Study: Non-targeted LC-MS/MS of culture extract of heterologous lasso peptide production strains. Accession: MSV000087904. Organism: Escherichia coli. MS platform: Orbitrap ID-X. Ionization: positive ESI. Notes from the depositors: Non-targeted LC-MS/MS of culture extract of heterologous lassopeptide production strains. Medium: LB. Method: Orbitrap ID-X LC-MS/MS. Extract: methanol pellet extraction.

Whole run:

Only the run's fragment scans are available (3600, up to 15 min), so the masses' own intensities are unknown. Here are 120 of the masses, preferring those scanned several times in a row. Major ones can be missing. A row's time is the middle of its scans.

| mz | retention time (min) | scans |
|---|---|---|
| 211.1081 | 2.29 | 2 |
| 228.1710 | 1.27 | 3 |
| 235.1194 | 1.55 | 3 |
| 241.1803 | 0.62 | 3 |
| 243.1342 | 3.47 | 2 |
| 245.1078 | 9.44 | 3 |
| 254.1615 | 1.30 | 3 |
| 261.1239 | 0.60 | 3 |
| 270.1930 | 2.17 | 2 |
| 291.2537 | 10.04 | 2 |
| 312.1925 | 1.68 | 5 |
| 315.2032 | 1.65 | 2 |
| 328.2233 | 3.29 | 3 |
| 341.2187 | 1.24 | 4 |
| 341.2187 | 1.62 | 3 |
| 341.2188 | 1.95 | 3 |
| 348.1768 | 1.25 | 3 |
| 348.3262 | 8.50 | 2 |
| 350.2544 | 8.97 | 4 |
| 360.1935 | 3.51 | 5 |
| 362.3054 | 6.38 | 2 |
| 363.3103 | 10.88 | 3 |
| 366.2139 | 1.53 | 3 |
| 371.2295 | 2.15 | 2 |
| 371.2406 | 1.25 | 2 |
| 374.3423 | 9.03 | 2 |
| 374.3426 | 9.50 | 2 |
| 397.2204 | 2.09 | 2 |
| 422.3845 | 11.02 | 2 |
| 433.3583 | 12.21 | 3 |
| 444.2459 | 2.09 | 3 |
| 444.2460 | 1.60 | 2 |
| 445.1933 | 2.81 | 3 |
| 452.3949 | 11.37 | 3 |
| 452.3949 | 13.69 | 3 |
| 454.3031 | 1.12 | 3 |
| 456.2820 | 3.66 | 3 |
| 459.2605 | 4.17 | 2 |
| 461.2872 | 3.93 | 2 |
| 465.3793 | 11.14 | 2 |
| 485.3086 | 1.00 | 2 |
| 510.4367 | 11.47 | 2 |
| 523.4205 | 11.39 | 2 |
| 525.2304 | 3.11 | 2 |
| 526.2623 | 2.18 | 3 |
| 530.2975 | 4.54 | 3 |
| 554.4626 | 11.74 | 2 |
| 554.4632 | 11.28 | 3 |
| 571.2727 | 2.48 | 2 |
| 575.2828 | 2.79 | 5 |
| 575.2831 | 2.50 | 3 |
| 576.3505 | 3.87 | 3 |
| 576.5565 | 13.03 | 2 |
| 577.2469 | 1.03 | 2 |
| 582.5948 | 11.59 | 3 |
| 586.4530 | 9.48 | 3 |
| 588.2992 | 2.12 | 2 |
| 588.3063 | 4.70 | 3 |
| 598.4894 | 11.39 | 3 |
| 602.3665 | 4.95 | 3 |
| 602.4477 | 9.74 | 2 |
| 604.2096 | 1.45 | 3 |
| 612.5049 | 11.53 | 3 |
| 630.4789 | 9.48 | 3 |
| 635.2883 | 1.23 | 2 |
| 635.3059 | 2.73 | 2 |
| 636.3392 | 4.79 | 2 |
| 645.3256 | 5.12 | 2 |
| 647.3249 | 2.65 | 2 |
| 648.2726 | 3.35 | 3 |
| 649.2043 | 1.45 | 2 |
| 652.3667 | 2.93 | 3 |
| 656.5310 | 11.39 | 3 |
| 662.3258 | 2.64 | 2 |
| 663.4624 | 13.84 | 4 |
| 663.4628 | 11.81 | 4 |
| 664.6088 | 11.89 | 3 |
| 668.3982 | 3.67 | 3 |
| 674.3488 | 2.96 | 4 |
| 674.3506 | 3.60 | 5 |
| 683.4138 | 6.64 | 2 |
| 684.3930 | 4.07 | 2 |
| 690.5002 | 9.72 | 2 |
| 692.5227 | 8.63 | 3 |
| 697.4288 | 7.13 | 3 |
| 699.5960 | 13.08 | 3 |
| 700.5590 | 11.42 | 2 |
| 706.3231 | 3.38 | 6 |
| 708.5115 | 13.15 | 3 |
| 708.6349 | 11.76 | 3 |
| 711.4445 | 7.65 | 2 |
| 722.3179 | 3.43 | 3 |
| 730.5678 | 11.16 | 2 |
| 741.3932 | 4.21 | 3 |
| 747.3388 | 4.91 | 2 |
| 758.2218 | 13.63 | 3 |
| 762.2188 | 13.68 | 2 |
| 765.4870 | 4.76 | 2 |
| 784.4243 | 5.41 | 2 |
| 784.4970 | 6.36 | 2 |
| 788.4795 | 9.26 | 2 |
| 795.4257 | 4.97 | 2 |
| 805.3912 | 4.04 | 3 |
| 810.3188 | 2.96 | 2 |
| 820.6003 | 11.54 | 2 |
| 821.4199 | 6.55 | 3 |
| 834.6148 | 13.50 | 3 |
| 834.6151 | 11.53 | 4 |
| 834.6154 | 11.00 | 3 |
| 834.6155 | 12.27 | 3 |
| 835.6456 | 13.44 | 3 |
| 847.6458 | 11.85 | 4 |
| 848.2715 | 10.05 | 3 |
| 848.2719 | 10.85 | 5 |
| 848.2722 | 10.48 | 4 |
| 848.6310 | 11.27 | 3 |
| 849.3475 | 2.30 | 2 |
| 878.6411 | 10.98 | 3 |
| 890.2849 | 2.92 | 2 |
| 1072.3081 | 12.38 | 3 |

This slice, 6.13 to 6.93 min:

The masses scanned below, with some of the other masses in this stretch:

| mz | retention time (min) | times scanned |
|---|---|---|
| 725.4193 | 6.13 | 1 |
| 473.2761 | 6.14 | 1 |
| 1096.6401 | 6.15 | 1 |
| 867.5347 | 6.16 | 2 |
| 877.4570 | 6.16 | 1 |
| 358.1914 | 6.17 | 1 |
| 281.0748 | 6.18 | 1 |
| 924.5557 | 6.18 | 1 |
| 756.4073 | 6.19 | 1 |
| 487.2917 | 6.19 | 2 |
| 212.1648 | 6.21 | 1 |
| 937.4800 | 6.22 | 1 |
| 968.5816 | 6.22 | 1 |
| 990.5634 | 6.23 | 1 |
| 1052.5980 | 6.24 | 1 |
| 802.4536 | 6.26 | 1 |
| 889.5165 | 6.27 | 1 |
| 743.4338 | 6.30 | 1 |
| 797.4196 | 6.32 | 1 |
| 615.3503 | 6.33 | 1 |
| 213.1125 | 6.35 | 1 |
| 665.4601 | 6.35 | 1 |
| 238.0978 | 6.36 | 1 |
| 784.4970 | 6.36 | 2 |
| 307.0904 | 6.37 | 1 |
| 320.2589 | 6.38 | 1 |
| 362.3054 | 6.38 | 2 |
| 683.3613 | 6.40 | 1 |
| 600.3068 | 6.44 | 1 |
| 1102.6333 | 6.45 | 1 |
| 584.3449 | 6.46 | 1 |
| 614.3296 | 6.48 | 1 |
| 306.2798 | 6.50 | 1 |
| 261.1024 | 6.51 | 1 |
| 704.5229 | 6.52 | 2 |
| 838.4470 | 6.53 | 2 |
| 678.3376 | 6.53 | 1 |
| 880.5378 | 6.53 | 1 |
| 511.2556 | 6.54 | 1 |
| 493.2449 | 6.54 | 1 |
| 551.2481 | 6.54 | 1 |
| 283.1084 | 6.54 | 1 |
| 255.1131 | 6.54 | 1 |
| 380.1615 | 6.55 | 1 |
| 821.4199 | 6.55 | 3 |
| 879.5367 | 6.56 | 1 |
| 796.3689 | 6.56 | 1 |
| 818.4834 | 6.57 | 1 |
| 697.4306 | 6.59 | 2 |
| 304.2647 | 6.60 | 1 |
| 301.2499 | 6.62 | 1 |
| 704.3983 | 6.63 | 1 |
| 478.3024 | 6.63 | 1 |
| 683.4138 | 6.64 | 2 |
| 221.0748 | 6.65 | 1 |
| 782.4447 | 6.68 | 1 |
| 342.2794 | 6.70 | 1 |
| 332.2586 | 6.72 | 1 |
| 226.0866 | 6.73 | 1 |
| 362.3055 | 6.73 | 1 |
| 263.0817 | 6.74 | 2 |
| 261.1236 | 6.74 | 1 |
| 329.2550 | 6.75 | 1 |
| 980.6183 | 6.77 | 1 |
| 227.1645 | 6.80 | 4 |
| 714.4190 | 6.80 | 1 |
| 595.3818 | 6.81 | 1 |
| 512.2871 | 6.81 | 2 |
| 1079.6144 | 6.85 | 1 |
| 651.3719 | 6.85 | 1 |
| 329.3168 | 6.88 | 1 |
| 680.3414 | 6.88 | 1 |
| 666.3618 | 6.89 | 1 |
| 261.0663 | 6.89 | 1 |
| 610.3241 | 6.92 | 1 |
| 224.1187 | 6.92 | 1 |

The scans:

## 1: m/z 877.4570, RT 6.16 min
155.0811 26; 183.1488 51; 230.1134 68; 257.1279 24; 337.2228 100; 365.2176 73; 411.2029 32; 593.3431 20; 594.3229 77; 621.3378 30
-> No confident match or formula.

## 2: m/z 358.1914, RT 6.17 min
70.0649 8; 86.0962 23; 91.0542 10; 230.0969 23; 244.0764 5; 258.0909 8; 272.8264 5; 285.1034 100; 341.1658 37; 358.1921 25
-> Best ion formula, uncertain: C23H24N3O+. Estimated probability 0.73.

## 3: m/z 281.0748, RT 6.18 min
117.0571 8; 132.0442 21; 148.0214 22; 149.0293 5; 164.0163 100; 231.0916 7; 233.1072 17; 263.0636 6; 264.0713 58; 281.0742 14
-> Likely formula C16H12N2OS ([M+H]+, ion C16H13N2OS+). Estimated probability 0.97.
Possible structures for C16H12N2OS [M+H]+ (probability): 3-(1H-indol-3-ylsulfinyl)-1H-indole, O=S(c1c[nH]c2ccccc12)c1c[nH]c2ccccc12, p=0.34; 2-(1H-indol-2-ylsulfinyl)-1H-indole, O=S(c1cc2ccccc2[nH]1)c1cc2ccccc2[nH]1, p=0.10; not listed, p=0.56

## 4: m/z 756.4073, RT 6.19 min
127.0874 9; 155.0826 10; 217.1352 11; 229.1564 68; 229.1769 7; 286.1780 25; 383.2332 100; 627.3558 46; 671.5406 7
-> Best ion formula, uncertain: C41H54N7O7+. This scan alone may not settle the call. Estimated probability 0.73.

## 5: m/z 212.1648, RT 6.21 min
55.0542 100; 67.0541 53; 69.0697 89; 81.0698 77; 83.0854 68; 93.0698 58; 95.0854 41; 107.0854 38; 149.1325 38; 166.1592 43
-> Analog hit: Azacyclotridecan-2-one | O=C1CCCCCCCCCCCN1 | [M+H]+ | delta +13.9793 | +O -H2. Ion C12H22NO2+, neutral C12H21NO2. Suggests CH2 oxidized to a carbonyl. The link is tentative.

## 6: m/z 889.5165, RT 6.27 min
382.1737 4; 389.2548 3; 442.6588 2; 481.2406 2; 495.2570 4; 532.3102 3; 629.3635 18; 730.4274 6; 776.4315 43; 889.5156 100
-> Likely formula C45H70N8O9 ([M+Na]+, ion C45H70N8NaO9+). Another ion of the same compound would help confirm this. Estimated probability 0.73.

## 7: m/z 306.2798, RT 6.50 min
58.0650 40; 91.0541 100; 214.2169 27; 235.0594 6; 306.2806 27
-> Likely formula C20H36NO ([M]+, ion C20H36NO+). Estimated probability 0.84. Class: Benzene and substituted derivatives.
Possible structures for C20H36NO [M]+ (probability): CCCCCCCCCCCC[N+](C)(O)Cc1ccccc1 (in silico), p=0.07; C[N+](C)(CCCCCCCCCCCO)Cc1ccccc1 (in silico), p=0.06; not listed, p=0.87

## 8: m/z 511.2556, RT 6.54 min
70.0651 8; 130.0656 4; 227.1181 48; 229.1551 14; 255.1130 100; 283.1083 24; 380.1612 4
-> Likely formula C27H34N4O6 ([M+H]+, ion C27H35N4O6+). Estimated probability 0.95.

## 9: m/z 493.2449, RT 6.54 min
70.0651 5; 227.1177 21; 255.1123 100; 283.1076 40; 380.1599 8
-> Elutes with scan 8, and together they fit one molecule, C27H34N4O6, as [M+H]+ there and [M+H-H2O]+ here. So this ion is probably C27H33N4O5+.

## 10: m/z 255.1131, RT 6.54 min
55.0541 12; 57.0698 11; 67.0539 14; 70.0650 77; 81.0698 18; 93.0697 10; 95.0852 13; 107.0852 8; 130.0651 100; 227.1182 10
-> Composition C15H15N2O2+; not identified further. Estimated probability 1.00.

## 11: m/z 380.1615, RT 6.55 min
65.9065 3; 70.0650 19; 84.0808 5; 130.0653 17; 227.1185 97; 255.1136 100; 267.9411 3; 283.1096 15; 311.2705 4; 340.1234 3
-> Likely formula C21H21N3O4 ([M+H]+, ion C21H22N3O4+). Estimated probability 0.97.

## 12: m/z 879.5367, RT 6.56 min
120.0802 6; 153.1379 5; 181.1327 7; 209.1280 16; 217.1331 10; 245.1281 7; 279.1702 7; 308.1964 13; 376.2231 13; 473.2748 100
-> Best ion formula, uncertain: C46H71N8O9+. Estimated probability 0.70.

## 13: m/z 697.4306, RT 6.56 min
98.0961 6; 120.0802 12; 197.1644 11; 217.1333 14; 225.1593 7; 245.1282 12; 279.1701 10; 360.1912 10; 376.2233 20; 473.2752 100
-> Likely formula C37H56N6O7 ([M+H]+, ion C37H57N6O7+). Estimated probability 0.94. Class: Polypeptides.

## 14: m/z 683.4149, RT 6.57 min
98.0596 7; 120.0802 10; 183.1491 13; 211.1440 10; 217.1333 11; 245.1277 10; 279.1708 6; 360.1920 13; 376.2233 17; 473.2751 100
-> Likely formula C36H54N6O7 ([M+H]+, ion C36H55N6O7+). Estimated probability 0.99. Class: Polypeptides.

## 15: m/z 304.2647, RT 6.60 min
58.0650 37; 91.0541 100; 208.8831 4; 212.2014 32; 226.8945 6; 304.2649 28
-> Likely formula C20H34NO ([M]+, ion C20H34NO+). Estimated probability 0.95. Class: Benzene and substituted derivatives.
Possible structures for C20H34NO [M]+ (probability): CC(=O)CCCCCCCCC[N+](C)(C)Cc1ccccc1 (in silico), p=0.22; not listed, p=0.78

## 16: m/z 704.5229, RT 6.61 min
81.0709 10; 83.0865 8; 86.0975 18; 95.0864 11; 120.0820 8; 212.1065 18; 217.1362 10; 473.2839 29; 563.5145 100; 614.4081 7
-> Best ion formula, uncertain: C38H75NO8P+. Estimated probability 0.72. Class: Glycerophospholipids.

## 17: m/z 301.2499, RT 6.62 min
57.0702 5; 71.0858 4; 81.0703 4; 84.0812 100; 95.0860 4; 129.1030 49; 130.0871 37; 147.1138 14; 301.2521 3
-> [M+H]+, C16H32N2O3, CCCCCCCCCC(=O)NC(CCCCN)C(=O)O, Lys-C10:0 [level 2] The spectrum does not separate it from C10:0 N-Acyl Lysine (CCCCCCCCCC(=O)NCCCCC(N)C(=O)O).

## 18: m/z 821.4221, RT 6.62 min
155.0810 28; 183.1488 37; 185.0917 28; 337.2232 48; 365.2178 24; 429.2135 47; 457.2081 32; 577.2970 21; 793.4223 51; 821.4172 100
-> Likely formula C41H56N8O10 ([M+H]+, ion C41H57N8O10+). Estimated probability 0.97.

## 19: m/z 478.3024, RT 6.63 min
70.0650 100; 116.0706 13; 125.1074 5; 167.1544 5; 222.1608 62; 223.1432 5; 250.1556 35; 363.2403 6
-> Likely formula C24H39N5O5 ([M+H]+, ion C24H40N5O5+). Estimated probability 0.90. Class: Polypeptides.

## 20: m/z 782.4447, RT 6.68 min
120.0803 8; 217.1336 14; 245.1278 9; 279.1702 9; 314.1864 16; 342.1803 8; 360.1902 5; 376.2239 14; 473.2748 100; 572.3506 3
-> Best ion formula, uncertain: C40H60N7O9+. Estimated probability 0.68.

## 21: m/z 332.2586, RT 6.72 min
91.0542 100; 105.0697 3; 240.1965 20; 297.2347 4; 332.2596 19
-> Composition C21H34NO2+; not identified further. Estimated probability 0.99.
Possible structures for C21H34NO2 [M]+ (probability): CC[N+](C)(CC)CCOC(=O)C(c1ccccc1)C1CCCCC1, p=0.28; not listed, p=0.72

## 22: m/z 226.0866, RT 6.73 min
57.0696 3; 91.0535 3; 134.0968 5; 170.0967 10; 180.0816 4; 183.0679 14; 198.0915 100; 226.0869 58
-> Likely formula C14H11NO2 ([M+H]+, ion C14H12NO2+). Estimated probability 0.86. Class: Indoles and derivatives.

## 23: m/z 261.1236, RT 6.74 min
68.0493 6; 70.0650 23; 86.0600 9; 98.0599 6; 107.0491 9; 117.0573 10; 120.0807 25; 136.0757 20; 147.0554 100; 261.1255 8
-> Tentatively cyclo(tyrosyl-prolyl), O=C1NC(Cc2ccc(O)cc2)C(=O)N2CCCC12 or a related isomer (C14H16N2O3, [M+H]+). Estimated probability 0.63.
Possible structures for C14H16N2O3 [M+H]+ (probability): cyclo(tyrosyl-prolyl), O=C1NC(Cc2ccc(O)cc2)C(=O)N2CCCC12, p=0.46; cyclo(-L-Phe-D-6-Hyp), O=C1C(Cc2ccccc2)N=C(O)C2(O)CCCN12, p=0.05; cyclo(Phe-4-Hyp), O=C1C(Cc2ccccc2)N=C(O)C2CC(O)CN12, p=0.03; not listed, p=0.46

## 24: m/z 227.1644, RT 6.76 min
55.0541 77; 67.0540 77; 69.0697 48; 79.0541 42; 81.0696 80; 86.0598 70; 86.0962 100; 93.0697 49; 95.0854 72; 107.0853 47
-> Low-mass fragments fit 95.0854 C7H11+, 93.0697 C7H9+, 81.0696 C6H9+, 67.0540 C5H7+, 55.0541 C4H7+.

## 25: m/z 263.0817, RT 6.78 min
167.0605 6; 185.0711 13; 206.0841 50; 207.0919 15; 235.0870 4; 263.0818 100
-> Tentatively 5-(9H-pyrido[3,4-b]indol-1-yl)furan-2-carbaldehyde, O=Cc1ccc(-c2nccc3c2[nH]c2ccccc23)o1 or a related isomer (C16H10N2O2, [M+H]+). Estimated probability 0.51.
Possible structures for C16H10N2O2 [M+H]+ (probability): 5-(9H-pyrido[3,4-b]indol-1-yl)furan-2-carbaldehyde, O=Cc1ccc(-c2nccc3c2[nH]c2ccccc23)o1, p=0.36; not listed, p=0.64

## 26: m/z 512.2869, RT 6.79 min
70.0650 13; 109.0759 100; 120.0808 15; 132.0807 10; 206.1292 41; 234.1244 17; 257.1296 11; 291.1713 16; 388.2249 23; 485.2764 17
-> Neutral losses: HCN to 485.2764. Best ion formula, uncertain: C26H42NO9+. This scan alone may not settle the call. Estimated probability 0.80.

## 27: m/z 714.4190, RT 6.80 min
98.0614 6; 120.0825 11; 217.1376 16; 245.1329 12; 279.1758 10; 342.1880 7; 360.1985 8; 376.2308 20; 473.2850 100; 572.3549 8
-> Likely formula C36H55N7O8 ([M+H]+, ion C36H56N7O8+). This scan alone may not settle the call. Estimated probability 0.91.

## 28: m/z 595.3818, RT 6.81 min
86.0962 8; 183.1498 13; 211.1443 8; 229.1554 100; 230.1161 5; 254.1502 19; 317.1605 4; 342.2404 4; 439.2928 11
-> Likely formula C29H50N6O7 ([M+H]+, ion C29H51N6O7+). Estimated probability 0.91.

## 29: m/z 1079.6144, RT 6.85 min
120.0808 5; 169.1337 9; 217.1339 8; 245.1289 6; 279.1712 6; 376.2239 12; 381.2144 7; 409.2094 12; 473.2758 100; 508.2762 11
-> Low-mass fragments fit 169.1337 C9H17N2O+, 120.0808 C8H10N+.

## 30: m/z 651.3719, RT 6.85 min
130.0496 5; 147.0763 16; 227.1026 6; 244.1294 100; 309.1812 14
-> Composition C31H51N6O9+; not identified further. Estimated probability 0.95.

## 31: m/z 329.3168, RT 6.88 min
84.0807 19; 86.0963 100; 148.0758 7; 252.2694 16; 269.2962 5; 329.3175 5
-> Likely formula C19H40N2O2 ([M+H]+, ion C19H41N2O2+). Estimated probability 0.92.

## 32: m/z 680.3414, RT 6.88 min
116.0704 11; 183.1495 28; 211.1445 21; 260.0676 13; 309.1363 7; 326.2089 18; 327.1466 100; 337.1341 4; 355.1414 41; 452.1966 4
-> Best ion formula, uncertain: C34H46N7O8+. Estimated probability 0.58.

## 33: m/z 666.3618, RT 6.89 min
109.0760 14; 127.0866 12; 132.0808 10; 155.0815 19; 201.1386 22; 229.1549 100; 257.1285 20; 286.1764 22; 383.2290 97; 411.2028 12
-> Likely formula C34H47N7O7 ([M+H]+, ion C34H48N7O7+). Estimated probability 0.73.

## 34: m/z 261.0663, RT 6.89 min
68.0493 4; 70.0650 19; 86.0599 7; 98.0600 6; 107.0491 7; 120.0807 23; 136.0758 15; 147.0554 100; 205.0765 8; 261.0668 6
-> Low-mass fragments fit 107.0491 C7H7O+, 98.0600 C5H8NO+, 86.0599 C4H8NO+, 70.0650 C4H8N+. Possible markers: 70.0650 (proline immonium). Tentative formulas, best first: C16H9N2O2+ 0.64.

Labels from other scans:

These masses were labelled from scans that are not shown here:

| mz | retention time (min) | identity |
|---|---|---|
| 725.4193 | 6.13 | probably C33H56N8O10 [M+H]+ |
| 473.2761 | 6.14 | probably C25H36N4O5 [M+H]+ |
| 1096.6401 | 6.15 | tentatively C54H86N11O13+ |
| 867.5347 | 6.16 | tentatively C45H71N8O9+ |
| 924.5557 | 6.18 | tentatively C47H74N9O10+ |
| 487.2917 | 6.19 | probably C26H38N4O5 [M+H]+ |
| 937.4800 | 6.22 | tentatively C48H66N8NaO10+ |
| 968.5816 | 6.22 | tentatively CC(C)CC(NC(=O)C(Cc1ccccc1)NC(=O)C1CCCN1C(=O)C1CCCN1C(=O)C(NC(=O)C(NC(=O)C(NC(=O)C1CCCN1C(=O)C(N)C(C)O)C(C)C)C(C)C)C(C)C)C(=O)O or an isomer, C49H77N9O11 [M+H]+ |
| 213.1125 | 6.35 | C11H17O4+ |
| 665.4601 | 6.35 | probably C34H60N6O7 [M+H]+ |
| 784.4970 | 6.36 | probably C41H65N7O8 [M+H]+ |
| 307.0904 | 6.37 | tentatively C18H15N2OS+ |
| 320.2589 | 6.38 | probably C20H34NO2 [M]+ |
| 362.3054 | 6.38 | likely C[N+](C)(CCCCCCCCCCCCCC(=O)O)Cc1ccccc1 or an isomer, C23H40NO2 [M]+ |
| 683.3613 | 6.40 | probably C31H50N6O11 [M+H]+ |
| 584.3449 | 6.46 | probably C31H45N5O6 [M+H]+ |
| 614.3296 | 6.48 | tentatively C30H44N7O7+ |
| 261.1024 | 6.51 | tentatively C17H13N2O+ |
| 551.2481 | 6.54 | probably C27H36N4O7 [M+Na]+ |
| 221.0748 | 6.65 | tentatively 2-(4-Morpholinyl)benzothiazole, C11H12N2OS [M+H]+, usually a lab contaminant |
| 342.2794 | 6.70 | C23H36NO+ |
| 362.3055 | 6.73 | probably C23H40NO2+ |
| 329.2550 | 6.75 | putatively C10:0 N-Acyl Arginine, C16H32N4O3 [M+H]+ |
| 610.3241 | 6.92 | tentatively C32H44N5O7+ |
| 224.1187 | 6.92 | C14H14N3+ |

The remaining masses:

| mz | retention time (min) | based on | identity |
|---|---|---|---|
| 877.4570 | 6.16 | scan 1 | unknown |
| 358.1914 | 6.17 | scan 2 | tentatively C23H24N3O+ |
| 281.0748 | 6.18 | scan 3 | probably C16H12N2OS [M+H]+ |
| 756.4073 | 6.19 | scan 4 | tentatively C41H54N7O7+ |
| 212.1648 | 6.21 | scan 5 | probably C12H21NO2 [M+H]+ |
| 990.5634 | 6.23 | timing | probably [M+Na]+ of the molecule that gives 968.5816 (C49H77N9O11) |
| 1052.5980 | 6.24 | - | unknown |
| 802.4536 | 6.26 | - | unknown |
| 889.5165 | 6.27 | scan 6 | probably C45H70N8O9 [M+Na]+ |
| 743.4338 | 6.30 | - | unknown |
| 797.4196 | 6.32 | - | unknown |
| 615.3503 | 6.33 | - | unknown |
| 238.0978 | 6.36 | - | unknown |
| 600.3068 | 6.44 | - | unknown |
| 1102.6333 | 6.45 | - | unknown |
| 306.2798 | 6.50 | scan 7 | probably C20H36NO [M]+ |
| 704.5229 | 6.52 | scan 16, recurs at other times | tentatively C38H75NO8P+ (perhaps background, or a peak's tail) |
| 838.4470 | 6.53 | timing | probably [M+NH4]+ of the molecule that gives 821.4199 (C41H56N8O10) |
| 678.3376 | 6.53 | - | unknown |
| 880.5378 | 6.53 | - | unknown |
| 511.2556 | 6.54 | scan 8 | probably C27H34N4O6 [M+H]+ |
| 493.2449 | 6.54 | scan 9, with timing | probably [M+H-H2O]+ of the molecule that gives 511.2556 (C27H34N4O6) |
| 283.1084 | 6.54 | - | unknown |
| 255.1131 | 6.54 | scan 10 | C15H15N2O2+ |
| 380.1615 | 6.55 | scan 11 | probably C21H21N3O4 [M+H]+ |
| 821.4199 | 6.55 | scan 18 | probably C41H56N8O10 [M+H]+ |
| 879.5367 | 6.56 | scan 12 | tentatively C46H71N8O9+ |
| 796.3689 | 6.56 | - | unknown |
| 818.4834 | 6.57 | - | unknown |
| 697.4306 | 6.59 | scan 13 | probably C37H56N6O7 [M+H]+ |
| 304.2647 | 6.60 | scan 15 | probably C20H34NO [M]+ |
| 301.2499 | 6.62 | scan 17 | putatively Lys-C10:0 or an isomer, C16H32N2O3 [M+H]+ |
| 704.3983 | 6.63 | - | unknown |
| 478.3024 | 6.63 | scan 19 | probably C24H39N5O5 [M+H]+ |
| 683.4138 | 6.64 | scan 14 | probably C36H54N6O7 [M+H]+ |
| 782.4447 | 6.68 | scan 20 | tentatively C40H60N7O9+ |
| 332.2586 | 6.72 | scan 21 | C21H34NO2+ |
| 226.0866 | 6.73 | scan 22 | probably C14H11NO2 [M+H]+ |
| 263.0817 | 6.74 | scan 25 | tentatively 5-(9H-pyrido[3,4-b]indol-1-yl)furan-2-carbaldehyde or an isomer, C16H10N2O2 [M+H]+ |
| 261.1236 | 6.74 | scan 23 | tentatively cyclo(tyrosyl-prolyl) or an isomer, C14H16N2O3 [M+H]+ |
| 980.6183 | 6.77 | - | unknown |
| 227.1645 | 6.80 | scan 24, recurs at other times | unknown (perhaps background, or a peak's tail) |
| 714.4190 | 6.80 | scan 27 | probably C36H55N7O8 [M+H]+ |
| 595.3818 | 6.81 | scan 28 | probably C29H50N6O7 [M+H]+ |
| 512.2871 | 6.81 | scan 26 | tentatively C26H42NO9+ |
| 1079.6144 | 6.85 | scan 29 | unknown |
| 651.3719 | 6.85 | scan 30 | C31H51N6O9+ |
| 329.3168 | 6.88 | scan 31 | probably C19H40N2O2 [M+H]+ |
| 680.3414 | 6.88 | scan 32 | tentatively C34H46N7O8+ |
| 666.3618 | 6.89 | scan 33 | probably C34H47N7O7 [M+H]+ |
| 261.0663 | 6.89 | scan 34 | unknown |

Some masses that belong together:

- At 6.22 min, 2 masses probably come from one molecule, tentatively CC(C)CC(NC(=O)C(Cc1ccccc1)NC(=O)C1CCCN1C(=O)C1CCCN1C(=O)C(NC(=O)C(NC(=O)C(NC(=O)C1CCCN1C(=O)C(N)C(C)O)C(C)C)C(C)C)C(C)C)C(=O)O or an isomer (C49H77N9O11): 968.5816 [M+H]+ and 990.5634 [M+Na]+.
- At 6.54 min, 2 masses probably come from one molecule, C27H34N4O6: 511.2556 [M+H]+ and 493.2449 [M+H-H2O]+.
- At 6.55 min, 2 masses probably come from one molecule, C41H56N8O10: 821.4199 [M+H]+ and 838.4470 [M+NH4]+.